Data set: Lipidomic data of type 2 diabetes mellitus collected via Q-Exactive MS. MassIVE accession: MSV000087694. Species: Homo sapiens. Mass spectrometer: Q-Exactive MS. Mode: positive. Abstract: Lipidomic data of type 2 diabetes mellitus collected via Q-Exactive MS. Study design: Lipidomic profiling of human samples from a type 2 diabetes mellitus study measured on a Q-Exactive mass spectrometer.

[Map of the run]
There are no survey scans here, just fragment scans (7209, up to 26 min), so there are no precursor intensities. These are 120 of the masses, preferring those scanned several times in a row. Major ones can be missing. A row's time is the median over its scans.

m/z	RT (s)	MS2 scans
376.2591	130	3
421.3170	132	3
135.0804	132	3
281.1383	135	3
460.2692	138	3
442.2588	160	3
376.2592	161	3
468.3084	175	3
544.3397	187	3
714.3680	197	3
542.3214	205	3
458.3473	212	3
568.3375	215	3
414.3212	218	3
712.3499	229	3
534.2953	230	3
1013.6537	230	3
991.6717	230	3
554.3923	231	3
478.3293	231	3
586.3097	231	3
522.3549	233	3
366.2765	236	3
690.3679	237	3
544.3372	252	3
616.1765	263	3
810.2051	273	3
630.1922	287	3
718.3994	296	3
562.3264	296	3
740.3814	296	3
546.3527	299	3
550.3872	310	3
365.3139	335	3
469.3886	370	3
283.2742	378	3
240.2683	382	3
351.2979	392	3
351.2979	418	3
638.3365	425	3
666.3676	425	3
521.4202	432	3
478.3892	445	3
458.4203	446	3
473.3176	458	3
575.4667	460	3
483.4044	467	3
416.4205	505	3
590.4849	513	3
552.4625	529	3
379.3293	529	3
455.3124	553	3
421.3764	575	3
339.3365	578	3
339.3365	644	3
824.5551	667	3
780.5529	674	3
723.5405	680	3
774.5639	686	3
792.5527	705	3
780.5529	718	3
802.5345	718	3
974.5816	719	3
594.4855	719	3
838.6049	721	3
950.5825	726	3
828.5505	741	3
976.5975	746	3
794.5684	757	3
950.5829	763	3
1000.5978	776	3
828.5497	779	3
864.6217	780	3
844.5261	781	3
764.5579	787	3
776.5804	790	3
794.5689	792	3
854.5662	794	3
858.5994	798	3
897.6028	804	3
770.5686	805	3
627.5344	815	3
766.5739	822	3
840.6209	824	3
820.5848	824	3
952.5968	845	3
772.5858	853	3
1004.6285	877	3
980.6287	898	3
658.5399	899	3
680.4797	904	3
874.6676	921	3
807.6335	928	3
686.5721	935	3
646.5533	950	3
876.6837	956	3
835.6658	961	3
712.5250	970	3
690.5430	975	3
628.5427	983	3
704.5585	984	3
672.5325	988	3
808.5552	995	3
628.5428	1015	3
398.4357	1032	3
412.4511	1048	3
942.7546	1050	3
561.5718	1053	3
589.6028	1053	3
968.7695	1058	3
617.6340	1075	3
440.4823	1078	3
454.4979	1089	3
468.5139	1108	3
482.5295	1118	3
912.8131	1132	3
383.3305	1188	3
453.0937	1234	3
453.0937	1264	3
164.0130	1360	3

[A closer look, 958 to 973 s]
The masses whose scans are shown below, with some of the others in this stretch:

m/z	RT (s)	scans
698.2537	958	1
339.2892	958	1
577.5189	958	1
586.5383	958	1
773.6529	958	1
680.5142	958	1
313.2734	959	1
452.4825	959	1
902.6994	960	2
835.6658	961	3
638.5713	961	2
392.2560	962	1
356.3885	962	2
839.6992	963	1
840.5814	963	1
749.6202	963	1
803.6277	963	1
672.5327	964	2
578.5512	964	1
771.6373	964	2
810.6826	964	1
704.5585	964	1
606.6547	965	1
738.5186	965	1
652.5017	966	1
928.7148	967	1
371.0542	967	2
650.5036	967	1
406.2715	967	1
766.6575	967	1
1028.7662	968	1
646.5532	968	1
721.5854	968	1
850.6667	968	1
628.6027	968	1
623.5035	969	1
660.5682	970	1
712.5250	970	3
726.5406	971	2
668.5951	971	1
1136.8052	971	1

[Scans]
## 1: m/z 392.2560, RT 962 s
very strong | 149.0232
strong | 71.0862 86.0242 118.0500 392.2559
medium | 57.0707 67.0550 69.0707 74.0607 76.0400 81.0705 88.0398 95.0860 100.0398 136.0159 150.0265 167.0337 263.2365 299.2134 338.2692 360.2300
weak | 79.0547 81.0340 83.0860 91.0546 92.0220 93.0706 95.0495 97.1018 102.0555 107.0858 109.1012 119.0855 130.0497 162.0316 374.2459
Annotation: Small ions: 118.0500 C4H8NO3+, 100.0398 C4H6NO2+, 95.0860 C7H11+, 88.0398 C3H6NO2+, 86.0242 C3H4NO2+, 81.0705 C6H9+, 76.0400 C2H6NO2+, 74.0607 C3H8NO+, 71.0862 C5H11+. Formula: undetermined. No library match.

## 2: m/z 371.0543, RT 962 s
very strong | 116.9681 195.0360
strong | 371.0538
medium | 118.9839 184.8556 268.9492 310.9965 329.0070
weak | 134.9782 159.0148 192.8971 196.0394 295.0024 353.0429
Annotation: Likely metal adduct ion. Estimated probability 0.78.

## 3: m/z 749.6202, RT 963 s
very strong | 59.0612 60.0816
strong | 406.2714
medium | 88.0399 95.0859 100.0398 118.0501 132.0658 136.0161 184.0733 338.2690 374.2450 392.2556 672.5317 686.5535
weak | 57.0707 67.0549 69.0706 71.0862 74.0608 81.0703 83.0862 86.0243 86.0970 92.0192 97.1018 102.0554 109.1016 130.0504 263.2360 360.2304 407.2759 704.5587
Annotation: Small ions: 132.0658 C5H10NO3+, 118.0501 C4H8NO3+, 100.0398 C4H6NO2+, 88.0399 C3H6NO2+. Formula: undetermined. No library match.

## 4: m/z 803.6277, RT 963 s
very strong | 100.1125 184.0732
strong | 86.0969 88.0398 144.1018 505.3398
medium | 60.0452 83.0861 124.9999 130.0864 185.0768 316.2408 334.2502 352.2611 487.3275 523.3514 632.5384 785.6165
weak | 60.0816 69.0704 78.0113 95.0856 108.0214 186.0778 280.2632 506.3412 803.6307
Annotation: Best ion formula, uncertain: C44H88N2O8P+. Another ion of the same compound would help confirm this. Estimated probability 0.60.
Assigned peaks: 60.0452 C2H6NO+ | 83.0861 C6H11+ | 86.0969 C5H12N+ | 88.0398 C3H6NO2+ | 100.1125 C6H14N+ | 124.9999 C2H6O4P+ | 130.0864 C6H12NO2+ | 144.1018 C7H14NO2+ | 184.0732 C5H15NO4P+ | 334.2502 C21H34O3+• | 352.2611 C17H39NO4P+ | 523.3514 C25H52N2O7P+ | 632.5384 C36H75NO5P+ (loss of C8H13NO3) | 803.6307 precursor

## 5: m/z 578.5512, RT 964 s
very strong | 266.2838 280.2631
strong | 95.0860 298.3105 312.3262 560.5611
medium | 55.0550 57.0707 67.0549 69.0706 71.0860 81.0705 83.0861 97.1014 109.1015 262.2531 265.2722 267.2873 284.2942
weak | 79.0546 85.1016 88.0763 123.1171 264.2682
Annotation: Best ion formula, uncertain: C37H72NO3+.

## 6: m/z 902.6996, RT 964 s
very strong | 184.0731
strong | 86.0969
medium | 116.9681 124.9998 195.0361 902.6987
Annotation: C54H97NO7P+; most likely C54H96NO7P as [M+H]+. No structure assigned. Estimated probability 0.85.
Assigned peaks: 86.0969 C5H12N+ | 124.9998 C2H6O4P+ | 184.0731 C5H15NO4P+ | 902.6987 precursor

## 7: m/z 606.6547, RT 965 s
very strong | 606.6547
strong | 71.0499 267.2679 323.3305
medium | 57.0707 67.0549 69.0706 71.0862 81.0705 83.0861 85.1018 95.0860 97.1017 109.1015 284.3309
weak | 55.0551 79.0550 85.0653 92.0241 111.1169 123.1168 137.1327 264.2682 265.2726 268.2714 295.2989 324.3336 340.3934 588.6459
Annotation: Small ions: 123.1168 C9H15+, 109.1015 C8H13+, 97.1017 C7H13+, 95.0860 C7H11+, 85.1018 C6H13+, 83.0861 C6H11+, 81.0705 C6H9+, 71.0862 C5H11+. Formula: undetermined. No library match.

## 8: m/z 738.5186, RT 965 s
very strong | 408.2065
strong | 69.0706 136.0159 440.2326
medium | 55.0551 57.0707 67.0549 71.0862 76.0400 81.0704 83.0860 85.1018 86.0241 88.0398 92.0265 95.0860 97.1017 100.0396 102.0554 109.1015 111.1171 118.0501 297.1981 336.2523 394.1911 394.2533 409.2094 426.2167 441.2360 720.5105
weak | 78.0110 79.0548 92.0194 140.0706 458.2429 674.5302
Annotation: Losses from the precursor: H2O to 720.5105. Small ions: 118.0501 C4H8NO3+, 109.1015 C8H13+, 102.0554 C4H8NO2+, 100.0396 C4H6NO2+, 97.1017 C7H13+, 95.0860 C7H11+, 88.0398 C3H6NO2+, 86.0241 C3H4NO2+, 85.1018 C6H13+, 83.0860 C6H11+, 81.0704 C6H9+, 71.0862 C5H11+. Formula: undetermined. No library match.

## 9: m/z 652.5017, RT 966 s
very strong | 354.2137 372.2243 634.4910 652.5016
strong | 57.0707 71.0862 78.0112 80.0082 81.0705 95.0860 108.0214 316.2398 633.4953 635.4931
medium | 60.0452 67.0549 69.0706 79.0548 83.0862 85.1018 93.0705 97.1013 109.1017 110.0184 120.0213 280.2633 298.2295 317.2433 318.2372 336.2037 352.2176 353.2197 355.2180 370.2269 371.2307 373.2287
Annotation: Small ions: 109.1017 C8H13+, 97.1013 C7H13+, 95.0860 C7H11+, 85.1018 C6H13+, 83.0862 C6H11+, 81.0705 C6H9+. Formula: undetermined. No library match.

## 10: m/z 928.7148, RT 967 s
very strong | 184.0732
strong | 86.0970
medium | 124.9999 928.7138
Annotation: Probably PC 48:6, C56H100NO8P, as [M+H-H2O]+. Estimated probability 0.77.
Assigned peaks: 86.0970 C5H12N+ | 124.9999 C2H6O4P+ | 184.0732 C5H15NO4P+ | 928.7138 precursor

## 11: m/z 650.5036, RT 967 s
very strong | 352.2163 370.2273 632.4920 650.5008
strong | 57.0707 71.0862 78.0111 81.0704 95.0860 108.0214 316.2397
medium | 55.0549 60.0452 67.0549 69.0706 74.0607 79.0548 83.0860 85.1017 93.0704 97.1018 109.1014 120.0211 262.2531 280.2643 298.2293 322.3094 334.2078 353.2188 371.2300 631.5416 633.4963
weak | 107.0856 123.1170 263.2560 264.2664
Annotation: Small ions: 109.1014 C8H13+, 97.1018 C7H13+, 95.0860 C7H11+, 85.1017 C6H13+, 83.0860 C6H11+, 81.0704 C6H9+, 74.0607 C3H8NO+, 71.0862 C5H11+. Formula: undetermined. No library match.

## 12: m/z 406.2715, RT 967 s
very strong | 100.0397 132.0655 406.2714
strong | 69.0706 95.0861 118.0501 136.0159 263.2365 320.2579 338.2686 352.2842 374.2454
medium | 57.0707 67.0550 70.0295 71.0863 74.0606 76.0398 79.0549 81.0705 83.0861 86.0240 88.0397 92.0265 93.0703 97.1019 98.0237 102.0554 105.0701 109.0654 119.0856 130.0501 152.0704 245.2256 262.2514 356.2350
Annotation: Small ions: 132.0655 C5H10NO3+, 130.0501 C5H8NO3+, 119.0856 C9H11+, 118.0501 C4H8NO3+, 109.0654 C7H9O+, 105.0701 C8H9+, 102.0554 C4H8NO2+, 100.0397 C4H6NO2+, 98.0237 C4H4NO2+, 97.1019 C7H13+, 95.0861 C7H11+, 93.0703 C7H9+, 88.0397 C3H6NO2+, 86.0240 C3H4NO2+, 83.0861 C6H11+, 81.0705 C6H9+, 79.0549 C6H7+, 76.0398 C2H6NO2+, 74.0606 C3H8NO+. Tentative formulas, best first: C20H41NO5P+ 0.20. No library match.

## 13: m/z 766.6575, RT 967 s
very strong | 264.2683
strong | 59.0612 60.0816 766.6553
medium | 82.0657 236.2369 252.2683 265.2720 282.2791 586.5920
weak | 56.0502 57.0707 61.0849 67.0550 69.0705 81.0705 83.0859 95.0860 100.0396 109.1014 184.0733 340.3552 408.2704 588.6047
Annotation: Best ion formula, uncertain: C46H88NO7+.

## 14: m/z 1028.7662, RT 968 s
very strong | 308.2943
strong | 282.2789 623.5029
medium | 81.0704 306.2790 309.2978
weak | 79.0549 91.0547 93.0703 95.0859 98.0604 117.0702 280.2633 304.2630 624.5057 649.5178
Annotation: Best ion formula, uncertain: C61H107NO9P+.

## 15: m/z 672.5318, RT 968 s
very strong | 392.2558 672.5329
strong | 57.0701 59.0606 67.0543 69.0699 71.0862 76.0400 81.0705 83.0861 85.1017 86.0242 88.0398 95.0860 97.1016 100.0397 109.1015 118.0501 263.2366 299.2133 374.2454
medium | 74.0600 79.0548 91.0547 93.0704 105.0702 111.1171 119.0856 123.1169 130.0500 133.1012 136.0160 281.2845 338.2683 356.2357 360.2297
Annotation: Small ions: 133.1012 C10H13+, 130.0500 C5H8NO3+, 123.1169 C9H15+, 119.0856 C9H11+, 118.0501 C4H8NO3+, 111.1171 C8H15+, 109.1015 C8H13+, 105.0702 C8H9+, 100.0397 C4H6NO2+, 97.1016 C7H13+, 95.0860 C7H11+, 93.0704 C7H9+, 91.0547 C7H7+, 88.0398 C3H6NO2+, 86.0242 C3H4NO2+, 85.1017 C6H13+, 83.0861 C6H11+, 81.0705 C6H9+, 79.0548 C6H7+, 76.0400 C2H6NO2+, 74.0600 C3H8NO+, 69.0699 C5H9+, 67.0543 C5H7+, 59.0606 C2H7N2+, 57.0701 C4H9+. Formula: undetermined. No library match.

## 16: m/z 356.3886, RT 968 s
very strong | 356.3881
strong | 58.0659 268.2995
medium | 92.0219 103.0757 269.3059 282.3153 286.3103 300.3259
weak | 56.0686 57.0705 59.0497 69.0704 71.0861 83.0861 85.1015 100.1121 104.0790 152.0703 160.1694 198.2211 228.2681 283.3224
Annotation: Best ion formula, uncertain: C23H50NO+.

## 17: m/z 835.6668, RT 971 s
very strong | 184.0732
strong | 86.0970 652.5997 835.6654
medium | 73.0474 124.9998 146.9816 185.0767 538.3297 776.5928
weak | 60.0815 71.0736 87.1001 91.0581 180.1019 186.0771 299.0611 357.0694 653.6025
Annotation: Best ion formula, uncertain: C47H93N2NaO6P+. Estimated probability 0.69.
Assigned peaks: 86.0970 C5H12N+ | 146.9816 C2H5NaO4P+ | 538.3297 C27H50NNaO6P+ | 776.5928 C44H84NNaO6P+ (loss of C3H9N) | 835.6654 precursor

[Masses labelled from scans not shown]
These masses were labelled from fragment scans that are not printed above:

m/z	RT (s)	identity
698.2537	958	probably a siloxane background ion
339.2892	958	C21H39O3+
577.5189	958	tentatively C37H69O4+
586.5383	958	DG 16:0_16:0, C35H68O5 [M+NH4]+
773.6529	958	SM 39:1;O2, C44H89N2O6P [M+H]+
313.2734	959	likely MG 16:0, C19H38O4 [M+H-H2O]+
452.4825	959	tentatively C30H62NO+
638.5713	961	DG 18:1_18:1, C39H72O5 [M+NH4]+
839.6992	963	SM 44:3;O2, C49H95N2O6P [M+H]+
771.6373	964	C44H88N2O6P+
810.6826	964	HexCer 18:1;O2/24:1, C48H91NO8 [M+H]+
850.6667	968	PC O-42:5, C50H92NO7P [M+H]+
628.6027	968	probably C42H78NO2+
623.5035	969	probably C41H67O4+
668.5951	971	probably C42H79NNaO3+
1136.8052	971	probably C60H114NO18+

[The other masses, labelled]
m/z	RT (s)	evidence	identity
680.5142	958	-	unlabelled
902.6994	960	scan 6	probably C54H96NO7P [M+H]+
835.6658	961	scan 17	tentatively C47H93N2NaO6P+
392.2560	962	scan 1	unlabelled
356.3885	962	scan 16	tentatively C23H50NO+
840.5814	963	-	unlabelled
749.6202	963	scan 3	unlabelled
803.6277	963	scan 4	tentatively C44H88N2O8P+
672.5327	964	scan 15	unlabelled
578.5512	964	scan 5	tentatively C37H72NO3+
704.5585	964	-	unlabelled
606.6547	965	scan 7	unlabelled
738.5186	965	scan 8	unlabelled
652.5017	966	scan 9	unlabelled
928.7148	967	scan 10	likely PC 48:6, C56H100NO8P [M+H-H2O]+
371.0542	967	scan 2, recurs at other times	probably a metal adduct ion (perhaps background, or a peak's tail)
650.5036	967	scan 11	unlabelled
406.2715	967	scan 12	unlabelled
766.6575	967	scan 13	tentatively C46H88NO7+
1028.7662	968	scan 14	tentatively C61H107NO9P+
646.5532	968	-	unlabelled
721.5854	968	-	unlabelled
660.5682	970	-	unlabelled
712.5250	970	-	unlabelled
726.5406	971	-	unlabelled